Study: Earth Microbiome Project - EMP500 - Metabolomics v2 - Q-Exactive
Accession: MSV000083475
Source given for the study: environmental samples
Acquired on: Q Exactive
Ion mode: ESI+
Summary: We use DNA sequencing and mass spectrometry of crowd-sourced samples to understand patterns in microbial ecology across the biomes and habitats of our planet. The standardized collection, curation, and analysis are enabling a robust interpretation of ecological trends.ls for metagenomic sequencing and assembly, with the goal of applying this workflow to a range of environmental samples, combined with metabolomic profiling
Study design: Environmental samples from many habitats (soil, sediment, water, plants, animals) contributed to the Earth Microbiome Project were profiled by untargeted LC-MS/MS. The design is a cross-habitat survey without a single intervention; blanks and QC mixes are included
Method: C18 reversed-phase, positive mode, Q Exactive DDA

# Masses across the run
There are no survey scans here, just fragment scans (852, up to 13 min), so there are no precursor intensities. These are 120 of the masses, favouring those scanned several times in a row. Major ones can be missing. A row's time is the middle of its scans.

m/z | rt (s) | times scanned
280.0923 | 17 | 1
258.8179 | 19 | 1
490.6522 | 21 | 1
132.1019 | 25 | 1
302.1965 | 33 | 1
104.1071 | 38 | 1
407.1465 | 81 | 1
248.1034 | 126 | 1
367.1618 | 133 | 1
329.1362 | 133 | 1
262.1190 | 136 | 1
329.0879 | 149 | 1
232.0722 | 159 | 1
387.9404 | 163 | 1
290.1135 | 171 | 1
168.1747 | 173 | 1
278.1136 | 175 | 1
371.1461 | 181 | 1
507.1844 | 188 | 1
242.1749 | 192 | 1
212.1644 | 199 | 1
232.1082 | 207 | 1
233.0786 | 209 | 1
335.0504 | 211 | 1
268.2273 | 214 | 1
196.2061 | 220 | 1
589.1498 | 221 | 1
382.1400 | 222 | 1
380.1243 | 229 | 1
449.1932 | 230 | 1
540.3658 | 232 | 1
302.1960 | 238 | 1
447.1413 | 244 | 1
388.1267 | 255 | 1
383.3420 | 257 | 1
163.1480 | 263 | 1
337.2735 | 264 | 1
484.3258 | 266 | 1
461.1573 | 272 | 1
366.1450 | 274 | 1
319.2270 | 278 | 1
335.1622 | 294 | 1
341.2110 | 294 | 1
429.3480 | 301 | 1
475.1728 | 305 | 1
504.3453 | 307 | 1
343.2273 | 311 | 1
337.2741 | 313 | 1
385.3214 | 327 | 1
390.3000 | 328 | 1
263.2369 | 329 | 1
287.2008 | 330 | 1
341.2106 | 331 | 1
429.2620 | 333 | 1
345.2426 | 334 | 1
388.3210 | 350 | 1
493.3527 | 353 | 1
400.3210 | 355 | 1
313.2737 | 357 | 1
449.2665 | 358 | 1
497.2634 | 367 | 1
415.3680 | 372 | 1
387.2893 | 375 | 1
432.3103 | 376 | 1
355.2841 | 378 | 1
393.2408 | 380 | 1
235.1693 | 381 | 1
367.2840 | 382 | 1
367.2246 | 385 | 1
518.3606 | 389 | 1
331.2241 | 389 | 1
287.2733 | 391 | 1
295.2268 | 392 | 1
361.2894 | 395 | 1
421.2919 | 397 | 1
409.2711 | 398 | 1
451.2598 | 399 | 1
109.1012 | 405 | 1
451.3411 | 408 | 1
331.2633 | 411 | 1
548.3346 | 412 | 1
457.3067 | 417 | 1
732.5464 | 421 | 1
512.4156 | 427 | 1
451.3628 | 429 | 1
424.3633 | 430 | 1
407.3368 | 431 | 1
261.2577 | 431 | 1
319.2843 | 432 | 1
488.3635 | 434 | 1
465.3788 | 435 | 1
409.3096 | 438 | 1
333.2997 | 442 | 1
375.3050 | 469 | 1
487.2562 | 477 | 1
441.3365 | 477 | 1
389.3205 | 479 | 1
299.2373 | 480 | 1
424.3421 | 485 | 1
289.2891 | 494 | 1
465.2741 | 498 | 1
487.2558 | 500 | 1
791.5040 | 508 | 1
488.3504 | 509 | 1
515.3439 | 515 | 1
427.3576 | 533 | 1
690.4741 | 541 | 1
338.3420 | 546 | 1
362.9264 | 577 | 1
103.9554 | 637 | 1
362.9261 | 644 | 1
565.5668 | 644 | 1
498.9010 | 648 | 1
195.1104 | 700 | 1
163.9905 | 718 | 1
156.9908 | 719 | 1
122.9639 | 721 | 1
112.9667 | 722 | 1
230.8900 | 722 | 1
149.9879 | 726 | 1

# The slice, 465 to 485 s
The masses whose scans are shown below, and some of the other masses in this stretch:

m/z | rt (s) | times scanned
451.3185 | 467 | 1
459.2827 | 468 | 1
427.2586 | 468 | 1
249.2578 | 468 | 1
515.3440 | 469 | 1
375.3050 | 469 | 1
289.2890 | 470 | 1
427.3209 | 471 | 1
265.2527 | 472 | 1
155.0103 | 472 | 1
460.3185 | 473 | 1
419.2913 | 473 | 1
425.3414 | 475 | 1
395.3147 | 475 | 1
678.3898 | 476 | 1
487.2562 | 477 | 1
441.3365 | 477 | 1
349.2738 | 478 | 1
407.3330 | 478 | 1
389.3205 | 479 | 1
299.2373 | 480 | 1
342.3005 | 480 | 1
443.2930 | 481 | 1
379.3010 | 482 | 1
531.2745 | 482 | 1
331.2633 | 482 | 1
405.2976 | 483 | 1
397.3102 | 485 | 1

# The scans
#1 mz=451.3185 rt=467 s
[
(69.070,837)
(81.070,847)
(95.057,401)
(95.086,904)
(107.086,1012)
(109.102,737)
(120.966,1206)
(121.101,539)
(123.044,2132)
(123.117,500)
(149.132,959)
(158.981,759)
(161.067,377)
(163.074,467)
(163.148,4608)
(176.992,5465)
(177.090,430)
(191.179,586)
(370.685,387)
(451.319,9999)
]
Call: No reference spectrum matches. Formula: undetermined. Low-mass fragments fit 163.148 C12H19+, 149.132 C11H17+, 123.117 C9H15+, 123.044 C7H7O2+, 109.102 C8H13+, 107.086 C8H11+, 95.086 C7H11+, 81.070 C6H9+, 69.070 C5H9+.

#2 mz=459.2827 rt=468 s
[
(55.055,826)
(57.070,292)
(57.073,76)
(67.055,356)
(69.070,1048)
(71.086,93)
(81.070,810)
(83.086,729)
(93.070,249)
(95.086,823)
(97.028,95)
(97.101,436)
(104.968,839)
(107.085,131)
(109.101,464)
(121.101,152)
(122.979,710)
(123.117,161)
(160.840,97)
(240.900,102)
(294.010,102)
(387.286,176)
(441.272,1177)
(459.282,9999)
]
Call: Ion formula probably C22H45NaO6P+. Another ion of the same compound would help confirm this.
Assigned peaks: 55.055: C4H7+ | 57.070: C4H9+ | 67.055: C5H7+ | 69.070: C5H9+ | 71.086: C5H11+ | 81.070: C6H9+ | 83.086: C6H11+ | 93.070: C7H9+ | 95.086: C7H11+ | 97.028: C5H5O2+ | 97.101: C7H13+ | 107.085: C8H11+ | 109.101: C8H13+ | 123.117: C9H15+ | 459.282: C22H45NaO6P+ precursor

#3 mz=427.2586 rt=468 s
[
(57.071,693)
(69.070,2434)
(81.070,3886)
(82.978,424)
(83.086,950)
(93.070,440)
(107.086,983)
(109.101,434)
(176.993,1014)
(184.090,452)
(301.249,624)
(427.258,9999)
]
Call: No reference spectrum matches. Ranked ion formulas (unconfirmed): C25H35N2O4+, score 0.55. If right, neutral C25H34N2O4, [M+H]+. Under C25H35N2O4+: peaks explained: 109.101 C8H13+, 107.086 C8H11+, 93.070 C7H9+, 83.086 C6H11+, 81.070 C6H9+, 69.070 C5H9+, 57.071 C4H9+.

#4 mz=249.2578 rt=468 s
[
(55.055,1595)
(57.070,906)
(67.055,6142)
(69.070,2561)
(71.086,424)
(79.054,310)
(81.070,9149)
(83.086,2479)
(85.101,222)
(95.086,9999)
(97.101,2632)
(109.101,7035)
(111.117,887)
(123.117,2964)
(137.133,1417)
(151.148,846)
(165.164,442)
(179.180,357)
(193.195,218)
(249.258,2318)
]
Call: Ion formula C18H33+; adduct and structure open.
Assigned peaks: 55.055: C4H7+ | 57.070: C4H9+ | 67.055: C5H7+ | 69.070: C5H9+ | 71.086: C5H11+ | 81.070: C6H9+ | 83.086: C6H11+ | 95.086: C7H11+ | 97.101: C7H13+ | 109.101: C8H13+ | 111.117: C8H15+ | 123.117: C9H15+ | 137.133: C10H17+ | 151.148: C11H19+ | 165.164: C12H21+ | 249.258: C18H33+ precursor

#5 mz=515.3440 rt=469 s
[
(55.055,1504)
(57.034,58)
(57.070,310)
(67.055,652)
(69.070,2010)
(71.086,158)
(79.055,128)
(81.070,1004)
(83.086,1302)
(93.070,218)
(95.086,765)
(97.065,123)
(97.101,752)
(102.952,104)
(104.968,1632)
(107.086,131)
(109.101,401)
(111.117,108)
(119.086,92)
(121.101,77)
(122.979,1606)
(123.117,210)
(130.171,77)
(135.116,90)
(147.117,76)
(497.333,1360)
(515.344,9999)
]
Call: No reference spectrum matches. Formula: undetermined. Precursor loses H2O to 497.333. Low-mass fragments fit 123.117 C9H15+, 111.117 C8H15+, 109.101 C8H13+, 107.086 C8H11+, 97.101 C7H13+, 97.065 C6H9O+, 95.086 C7H11+, 93.070 C7H9+, 83.086 C6H11+, 81.070 C6H9+, 79.055 C6H7+, 71.086 C5H11+, 69.070 C5H9+, 67.055 C5H7+, 57.070 C4H9+, 55.055 C4H7+.

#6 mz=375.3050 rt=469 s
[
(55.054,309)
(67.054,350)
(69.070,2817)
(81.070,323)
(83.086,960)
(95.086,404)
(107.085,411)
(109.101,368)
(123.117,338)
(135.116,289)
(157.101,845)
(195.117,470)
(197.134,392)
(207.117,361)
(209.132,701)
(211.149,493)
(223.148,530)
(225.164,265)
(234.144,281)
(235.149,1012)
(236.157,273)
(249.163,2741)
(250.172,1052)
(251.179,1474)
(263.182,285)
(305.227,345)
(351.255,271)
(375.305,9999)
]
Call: Ion formula C28H39+; adduct and structure open.
Assigned peaks: 55.054: C4H7+ | 67.054: C5H7+ | 69.070: C5H9+ | 81.070: C6H9+ | 83.086: C6H11+ | 95.086: C7H11+ | 107.085: C8H11+ | 109.101: C8H13+ | 123.117: C9H15+ | 135.116: C10H15+ | 157.101: C12H13+ | 195.117: C15H15+ | 207.117: C16H15+ | 209.132: C16H17+ | 211.149: C16H19+ | 223.148: C17H19+ | 225.164: C17H21+ | 235.149: C18H19+ | 249.163: C19H21+ | 250.172: C19H22+• | 251.179: C19H23+ | 305.227: C23H29+ | 375.305: C28H39+ precursor

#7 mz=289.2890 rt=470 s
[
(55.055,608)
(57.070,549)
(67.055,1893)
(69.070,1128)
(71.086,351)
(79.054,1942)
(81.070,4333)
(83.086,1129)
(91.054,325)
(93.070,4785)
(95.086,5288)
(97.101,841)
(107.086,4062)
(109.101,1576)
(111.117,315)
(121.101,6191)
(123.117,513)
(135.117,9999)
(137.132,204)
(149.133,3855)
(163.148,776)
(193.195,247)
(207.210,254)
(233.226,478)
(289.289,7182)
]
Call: Ion formula C21H37+; adduct and structure open.
Assigned peaks: 55.055: C4H7+ | 57.070: C4H9+ | 67.055: C5H7+ | 69.070: C5H9+ | 79.054: C6H7+ | 81.070: C6H9+ | 83.086: C6H11+ | 93.070: C7H9+ | 95.086: C7H11+ | 97.101: C7H13+ | 107.086: C8H11+ | 109.101: C8H13+ | 123.117: C9H15+ | 135.117: C10H15+ | 149.133: C11H17+ | 163.148: C12H19+ | 233.226: C17H29+ | 289.289: C21H37+ precursor

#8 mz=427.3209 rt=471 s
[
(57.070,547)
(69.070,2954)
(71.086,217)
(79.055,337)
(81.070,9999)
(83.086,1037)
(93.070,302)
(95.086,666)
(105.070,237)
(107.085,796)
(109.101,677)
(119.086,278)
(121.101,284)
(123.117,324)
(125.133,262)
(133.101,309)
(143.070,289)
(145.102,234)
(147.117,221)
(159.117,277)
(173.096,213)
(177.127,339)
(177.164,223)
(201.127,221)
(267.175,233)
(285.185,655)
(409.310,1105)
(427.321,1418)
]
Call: Ion formula C28H43O3+; adduct and structure open. Likely class: Steroids and steroid derivatives.
Assigned peaks: 57.070: C4H9+ | 69.070: C5H9+ | 81.070: C6H9+ | 83.086: C6H11+ | 95.086: C7H11+ | 107.085: C8H11+ | 109.101: C8H13+ | 285.185: C19H25O2+ | 409.310: C28H41O2+ | 427.321: C28H43O3+ precursor
Candidates for C28H42O3 [M+H]+, with the chance of each: 0.16 5,8-Epidioxyergosta-6,9(11),22-trien-3-ol, CC(C)C(C)C=CC(C)C1CCC2C34C=CC5(CC(O)CCC5(C)C3=CCC12C)OO4 | 0.84 not listed

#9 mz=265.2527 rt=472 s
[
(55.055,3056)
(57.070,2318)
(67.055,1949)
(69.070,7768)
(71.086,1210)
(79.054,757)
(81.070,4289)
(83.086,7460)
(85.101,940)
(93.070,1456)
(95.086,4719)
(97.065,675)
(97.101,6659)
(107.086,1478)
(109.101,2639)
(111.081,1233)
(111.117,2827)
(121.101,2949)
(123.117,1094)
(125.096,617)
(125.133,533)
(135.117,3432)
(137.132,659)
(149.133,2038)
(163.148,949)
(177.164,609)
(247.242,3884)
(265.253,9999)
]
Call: Ion formula C18H33O+; adduct and structure open.
Assigned peaks: 55.055: C4H7+ | 57.070: C4H9+ | 67.055: C5H7+ | 69.070: C5H9+ | 71.086: C5H11+ | 79.054: C6H7+ | 81.070: C6H9+ | 83.086: C6H11+ | 85.101: C6H13+ | 93.070: C7H9+ | 95.086: C7H11+ | 97.065: C6H9O+ | 97.101: C7H13+ | 107.086: C8H11+ | 109.101: C8H13+ | 111.081: C7H11O+ | 111.117: C8H15+ | 123.117: C9H15+ | 125.096: C8H13O+ | 125.133: C9H17+ | 135.117: C10H15+ | 137.132: C10H17+ | 149.133: C11H17+ | 163.148: C12H19+ | 177.164: C13H21+ | 247.242: C18H31+ | 265.253: C18H33O+ precursor

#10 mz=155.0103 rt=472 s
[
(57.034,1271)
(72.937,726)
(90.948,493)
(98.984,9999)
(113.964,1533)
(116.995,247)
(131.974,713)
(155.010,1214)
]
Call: Ion formula C3H8O5P+; adduct and structure open.
Assigned peaks: 57.034: C3H5O+ | 98.984: H4O4P+ | 155.010: C3H8O5P+ precursor

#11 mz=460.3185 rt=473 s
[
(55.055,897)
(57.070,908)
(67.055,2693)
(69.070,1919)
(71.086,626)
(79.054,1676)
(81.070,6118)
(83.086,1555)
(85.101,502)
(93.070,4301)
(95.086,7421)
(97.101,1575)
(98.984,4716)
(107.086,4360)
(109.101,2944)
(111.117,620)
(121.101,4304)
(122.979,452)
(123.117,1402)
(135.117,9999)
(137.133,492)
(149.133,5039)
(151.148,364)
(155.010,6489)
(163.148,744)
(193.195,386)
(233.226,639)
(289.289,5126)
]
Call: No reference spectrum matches. Ranked ion formulas (unconfirmed): C24H47NO5P+, score 0.39. Low-mass fragments fit 163.148 C12H19+, 149.133 C11H17+, 135.117 C10H15+, 123.117 C9H15+, 111.117 C8H15+, 109.101 C8H13+, 107.086 C8H11+, 97.101 C7H13+, 95.086 C7H11+, 93.070 C7H9+, 85.101 C6H13+, 83.086 C6H11+, 81.070 C6H9+, 79.054 C6H7+, 71.086 C5H11+, 69.070 C5H9+, 67.055 C5H7+, 57.070 C4H9+, 55.055 C4H7+.

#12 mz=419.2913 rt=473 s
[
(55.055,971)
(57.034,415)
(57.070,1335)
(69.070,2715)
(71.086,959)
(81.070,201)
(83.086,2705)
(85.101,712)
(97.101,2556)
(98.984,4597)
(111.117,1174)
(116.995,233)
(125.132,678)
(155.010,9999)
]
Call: Ion formula probably C27H40NaO2+. Another ion of the same compound would help confirm this.
Assigned peaks: 55.055: C4H7+ | 57.034: C3H5O+ | 57.070: C4H9+ | 69.070: C5H9+ | 71.086: C5H11+ | 83.086: C6H11+ | 85.101: C6H13+ | 97.101: C7H13+ | 111.117: C8H15+ | 125.132: C9H17+

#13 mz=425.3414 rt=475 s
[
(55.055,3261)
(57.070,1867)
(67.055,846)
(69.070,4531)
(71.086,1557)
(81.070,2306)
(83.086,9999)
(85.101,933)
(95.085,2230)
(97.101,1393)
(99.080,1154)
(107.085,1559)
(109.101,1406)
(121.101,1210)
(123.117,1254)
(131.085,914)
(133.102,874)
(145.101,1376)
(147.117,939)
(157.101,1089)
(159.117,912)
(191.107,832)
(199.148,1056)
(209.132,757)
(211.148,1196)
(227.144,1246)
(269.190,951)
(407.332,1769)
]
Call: Likely stigmasta-4,22-diene-3,6-dione, CCC(C=CC(C)C1CCC2C3CC(=O)C4=CC(=O)CCC4(C)C3CCC12C)C(C)C (C29H44O2, [M+H]+). Likely class: Steroids and steroid derivatives.
Assigned peaks: 55.055: C4H7+ | 57.070: C4H9+ | 67.055: C5H7+ | 69.070: C5H9+ | 71.086: C5H11+ | 81.070: C6H9+ | 83.086: C6H11+ | 85.101: C6H13+ (*C(CC)C(C)C) | 95.085: C7H11+ | 97.101: C7H13+ | 99.080: C6H11O+ | 107.085: C8H11+ | 109.101: C8H13+ | 123.117: C9H15+ | 131.085: C10H11+ | 133.102: C10H13+ | 145.101: C11H13+ | 147.117: C11H15+ | 157.101: C12H13+ | 159.117: C12H15+ | 191.107: C12H15O2+ | 199.148: C15H19+ | 209.132: C16H17+ | 211.148: C16H19+ | 269.190: C19H25O+ | 407.332: C29H43O+
Candidates for C29H44O2 [M+H]+, with the chance of each: 0.72 stigmasta-4,22-diene-3,6-dione, CCC(C=CC(C)C1CCC2C3CC(=O)C4=CC(=O)CCC4(C)C3CCC12C)C(C)C | 0.28 not listed

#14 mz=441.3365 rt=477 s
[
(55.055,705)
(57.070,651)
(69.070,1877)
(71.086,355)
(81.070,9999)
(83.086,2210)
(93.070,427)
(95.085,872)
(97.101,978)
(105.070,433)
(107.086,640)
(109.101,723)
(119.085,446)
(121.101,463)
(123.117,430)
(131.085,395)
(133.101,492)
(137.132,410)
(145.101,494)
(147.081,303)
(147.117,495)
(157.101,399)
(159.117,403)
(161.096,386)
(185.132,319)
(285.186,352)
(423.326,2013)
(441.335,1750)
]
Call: Ion formula C29H45O3+; adduct and structure open.
Assigned peaks: 55.055: C4H7+ | 57.070: C4H9+ | 69.070: C5H9+ | 81.070: C6H9+ | 83.086: C6H11+ | 93.070: C7H9+ | 95.085: C7H11+ | 97.101: C7H13+ | 105.070: C8H9+ | 107.086: C8H11+ | 109.101: C8H13+ | 119.085: C9H11+ | 123.117: C9H15+ | 133.101: C10H13+ | 137.132: C10H17+ | 145.101: C11H13+ | 147.117: C11H15+ | 159.117: C12H15+ | 423.326: C29H43O2+ | 441.335: C29H45O3+ precursor

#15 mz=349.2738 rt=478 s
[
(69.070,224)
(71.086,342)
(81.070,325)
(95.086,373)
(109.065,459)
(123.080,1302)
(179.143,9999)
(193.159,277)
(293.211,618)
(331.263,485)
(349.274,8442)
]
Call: Ion formula C22H37O3+; adduct and structure open.
Assigned peaks: 109.065: C7H9O+ | 123.080: C8H11O+ | 179.143: C12H19O+ | 293.211: C18H29O3+ | 331.263: C22H35O2+ | 349.274: C22H37O3+ precursor

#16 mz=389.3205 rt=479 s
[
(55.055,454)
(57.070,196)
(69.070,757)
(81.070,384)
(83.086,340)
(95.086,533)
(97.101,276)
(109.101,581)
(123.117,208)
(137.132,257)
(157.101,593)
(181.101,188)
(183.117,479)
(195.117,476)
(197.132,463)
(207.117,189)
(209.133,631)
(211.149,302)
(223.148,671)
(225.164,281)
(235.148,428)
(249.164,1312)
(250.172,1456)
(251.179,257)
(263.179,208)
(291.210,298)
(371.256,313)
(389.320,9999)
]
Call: Ion formula probably C29H41+.
Assigned peaks: 55.055: C4H7+ | 57.070: C4H9+ | 69.070: C5H9+ | 81.070: C6H9+ | 83.086: C6H11+ | 95.086: C7H11+ | 97.101: C7H13+ | 109.101: C8H13+ | 123.117: C9H15+ | 137.132: C10H17+ | 157.101: C12H13+ | 181.101: C14H13+ | 183.117: C14H15+ | 195.117: C15H15+ | 197.132: C15H17+ | 207.117: C16H15+ | 209.133: C16H17+ | 223.148: C17H19+ | 225.164: C17H21+ | 235.148: C18H19+ | 249.164: C19H21+ | 250.172: C19H22+• | 251.179: C19H23+ | 263.179: C20H23+ | 291.210: C22H27+ | 389.320: C29H41+ precursor

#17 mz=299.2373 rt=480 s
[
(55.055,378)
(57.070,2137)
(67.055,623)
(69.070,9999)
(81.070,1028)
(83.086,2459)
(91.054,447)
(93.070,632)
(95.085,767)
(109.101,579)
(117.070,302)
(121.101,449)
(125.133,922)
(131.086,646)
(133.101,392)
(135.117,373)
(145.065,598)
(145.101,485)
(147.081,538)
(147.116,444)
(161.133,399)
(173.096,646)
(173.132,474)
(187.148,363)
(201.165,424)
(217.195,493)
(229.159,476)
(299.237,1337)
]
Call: Ion formula C21H31O+; adduct and structure open. Another ion of the same compound would help confirm this.
Assigned peaks: 57.070: C4H9+ | 67.055: C5H7+ | 69.070: C5H9+ | 81.070: C6H9+ | 83.086: C6H11+ | 91.054: C7H7+ | 93.070: C7H9+ | 95.085: C7H11+ | 109.101: C8H13+ | 125.133: C9H17+ | 131.086: C10H11+ | 145.065: C10H9O+ | 145.101: C11H13+ | 147.081: C10H11O+ | 147.116: C11H15+ | 173.096: C12H13O+ | 173.132: C13H17+ | 217.195: C16H25+ | 229.159: C16H21O+ | 299.237: C21H31O+ precursor

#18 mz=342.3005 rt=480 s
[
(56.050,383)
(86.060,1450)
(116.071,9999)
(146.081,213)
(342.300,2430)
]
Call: Ion formula probably C20H40NO3+. Another ion of the same compound would help confirm this.

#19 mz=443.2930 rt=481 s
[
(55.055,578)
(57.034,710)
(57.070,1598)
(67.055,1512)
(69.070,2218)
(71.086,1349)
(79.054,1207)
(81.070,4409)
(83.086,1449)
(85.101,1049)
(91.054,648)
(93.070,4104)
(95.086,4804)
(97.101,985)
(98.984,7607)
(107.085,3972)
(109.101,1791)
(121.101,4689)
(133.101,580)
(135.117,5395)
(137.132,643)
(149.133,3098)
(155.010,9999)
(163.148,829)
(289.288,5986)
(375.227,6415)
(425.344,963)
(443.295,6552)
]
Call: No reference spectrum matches. Formula: undetermined. Low-mass fragments fit 163.148 C12H19+, 149.133 C11H17+, 137.132 C10H17+, 135.117 C10H15+, 133.101 C10H13+, 109.101 C8H13+, 107.085 C8H11+, 97.101 C7H13+, 95.086 C7H11+, 93.070 C7H9+, 91.054 C7H7+, 85.101 C6H13+, 83.086 C6H11+, 81.070 C6H9+, 79.054 C6H7+, 71.086 C5H11+, 69.070 C5H9+, 67.055 C5H7+, 57.070 C4H9+, 57.034 C3H5O+, 55.055 C4H7+.

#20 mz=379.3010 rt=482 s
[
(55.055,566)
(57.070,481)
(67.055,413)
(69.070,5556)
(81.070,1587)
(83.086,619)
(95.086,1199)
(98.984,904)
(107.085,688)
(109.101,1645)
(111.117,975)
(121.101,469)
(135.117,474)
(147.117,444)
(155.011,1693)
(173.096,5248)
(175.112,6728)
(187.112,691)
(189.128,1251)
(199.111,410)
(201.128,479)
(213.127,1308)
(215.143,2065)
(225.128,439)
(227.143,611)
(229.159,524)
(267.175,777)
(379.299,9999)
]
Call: Ion formula probably C27H39O+. A better scan would help confirm this.
Assigned peaks: 55.055: C4H7+ | 57.070: C4H9+ | 67.055: C5H7+ | 69.070: C5H9+ | 81.070: C6H9+ | 83.086: C6H11+ | 95.086: C7H11+ | 107.085: C8H11+ | 109.101: C8H13+ | 111.117: C8H15+ | 135.117: C10H15+ | 147.117: C11H15+ | 173.096: C12H13O+ | 175.112: C12H15O+ | 187.112: C13H15O+ | 189.128: C13H17O+ | 199.111: C14H15O+ | 201.128: C14H17O+ | 213.127: C15H17O+ | 215.143: C15H19O+ | 225.128: C16H17O+ | 227.143: C16H19O+ | 229.159: C16H21O+ | 379.299: C27H39O+ precursor

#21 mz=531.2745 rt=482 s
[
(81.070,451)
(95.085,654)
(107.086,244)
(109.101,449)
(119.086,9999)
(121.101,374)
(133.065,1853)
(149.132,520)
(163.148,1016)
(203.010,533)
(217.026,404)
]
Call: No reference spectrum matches. Ranked ion formulas (unconfirmed): C28H44NaO6S+, score 0.14. Low-mass fragments fit 163.148 C12H19+, 149.132 C11H17+, 119.086 C9H11+, 95.085 C7H11+.

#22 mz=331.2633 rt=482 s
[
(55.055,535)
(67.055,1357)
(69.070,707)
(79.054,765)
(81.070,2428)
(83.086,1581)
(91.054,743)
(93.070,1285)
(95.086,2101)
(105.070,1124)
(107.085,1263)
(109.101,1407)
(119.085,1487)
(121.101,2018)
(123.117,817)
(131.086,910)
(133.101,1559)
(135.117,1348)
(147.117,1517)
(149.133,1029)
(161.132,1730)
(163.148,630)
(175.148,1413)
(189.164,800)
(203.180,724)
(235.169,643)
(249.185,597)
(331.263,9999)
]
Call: Tentatively the lipid FA 22:4;O (C22H36O3, [M+H-H2O]+).
Assigned peaks: 55.055: C4H7+ | 67.055: C5H7+ | 69.070: C5H9+ | 79.054: C6H7+ | 81.070: C6H9+ | 83.086: C6H11+ | 91.054: C7H7+ | 93.070: C7H9+ | 95.086: C7H11+ | 105.070: C8H9+ | 107.085: C8H11+ | 109.101: C8H13+ | 119.085: C9H11+ | 123.117: C9H15+ | 131.086: C10H11+ | 133.101: C10H13+ | 135.117: C10H15+ | 147.117: C11H15+ | 149.133: C11H17+ | 161.132: C12H17+ | 163.148: C12H19+ | 175.148: C13H19+ | 189.164: C14H21+ | 203.180: C15H23+ | 235.169: C15H23O2+ | 249.185: C16H25O2+ | 331.263: C22H35O2+ precursor

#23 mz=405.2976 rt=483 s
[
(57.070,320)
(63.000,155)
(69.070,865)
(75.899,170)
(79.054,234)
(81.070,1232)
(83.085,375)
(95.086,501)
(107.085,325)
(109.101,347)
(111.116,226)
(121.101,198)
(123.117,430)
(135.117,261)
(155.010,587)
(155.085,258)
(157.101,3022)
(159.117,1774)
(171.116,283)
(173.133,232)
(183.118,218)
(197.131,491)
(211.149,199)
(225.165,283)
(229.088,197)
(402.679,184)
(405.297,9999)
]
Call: Probably MG 20:2, C23H42O4, as [M+Na]+. Another ion of the same compound would help confirm this.
Assigned peaks: 57.070: C4H9+ | 69.070: C5H9+ | 79.054: C6H7+ | 81.070: C6H9+ | 83.085: C6H11+ | 95.086: C7H11+ | 107.085: C8H11+ | 109.101: C8H13+ | 111.116: C8H15+ | 123.117: C9H15+ | 135.117: C10H15+ | 155.085: C12H11+ | 157.101: C12H13+ | 159.117: C12H15+ | 171.116: C13H15+ | 173.133: C13H17+ | 183.118: C14H15+ | 211.149: C16H19+ | 405.297: C23H42NaO4+ precursor

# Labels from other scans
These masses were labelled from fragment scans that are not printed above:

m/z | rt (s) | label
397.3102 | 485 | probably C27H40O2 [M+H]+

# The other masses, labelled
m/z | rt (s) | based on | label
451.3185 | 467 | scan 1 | unknown
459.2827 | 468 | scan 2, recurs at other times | tentatively C22H45NaO6P+ (perhaps background, or a peak's tail)
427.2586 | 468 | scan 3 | unknown
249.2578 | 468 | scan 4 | C18H33+
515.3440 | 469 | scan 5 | unknown
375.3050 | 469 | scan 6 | C28H39+
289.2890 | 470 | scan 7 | C21H37+
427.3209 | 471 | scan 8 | C28H43O3+
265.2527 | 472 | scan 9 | C18H33O+
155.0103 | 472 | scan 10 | C3H8O5P+
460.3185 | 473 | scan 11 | unknown
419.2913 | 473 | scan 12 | tentatively C27H40NaO2+
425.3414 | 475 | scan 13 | likely stigmasta-4,22-diene-3,6-dione, C29H44O2 [M+H]+
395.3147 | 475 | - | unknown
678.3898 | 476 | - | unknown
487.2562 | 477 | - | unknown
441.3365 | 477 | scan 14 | C29H45O3+
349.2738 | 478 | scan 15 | C22H37O3+
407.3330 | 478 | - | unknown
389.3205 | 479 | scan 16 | tentatively C29H41+
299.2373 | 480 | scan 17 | probably C21H31O+
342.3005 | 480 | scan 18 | tentatively C20H40NO3+
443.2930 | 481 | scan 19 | unknown
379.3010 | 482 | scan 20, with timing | probably [M+H-H2O]+ of the molecule that gives 397.3102 (C27H40O2)
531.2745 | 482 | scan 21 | unknown
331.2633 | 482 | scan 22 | tentatively FA 22:4;O, C22H36O3 [M+H-H2O]+
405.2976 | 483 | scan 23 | likely MG 20:2, C23H42O4 [M+Na]+

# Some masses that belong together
- At 485 s, 2 masses probably come from one molecule, C27H40O2: 397.3102 [M+H]+ and 379.3010 [M+H-H2O]+.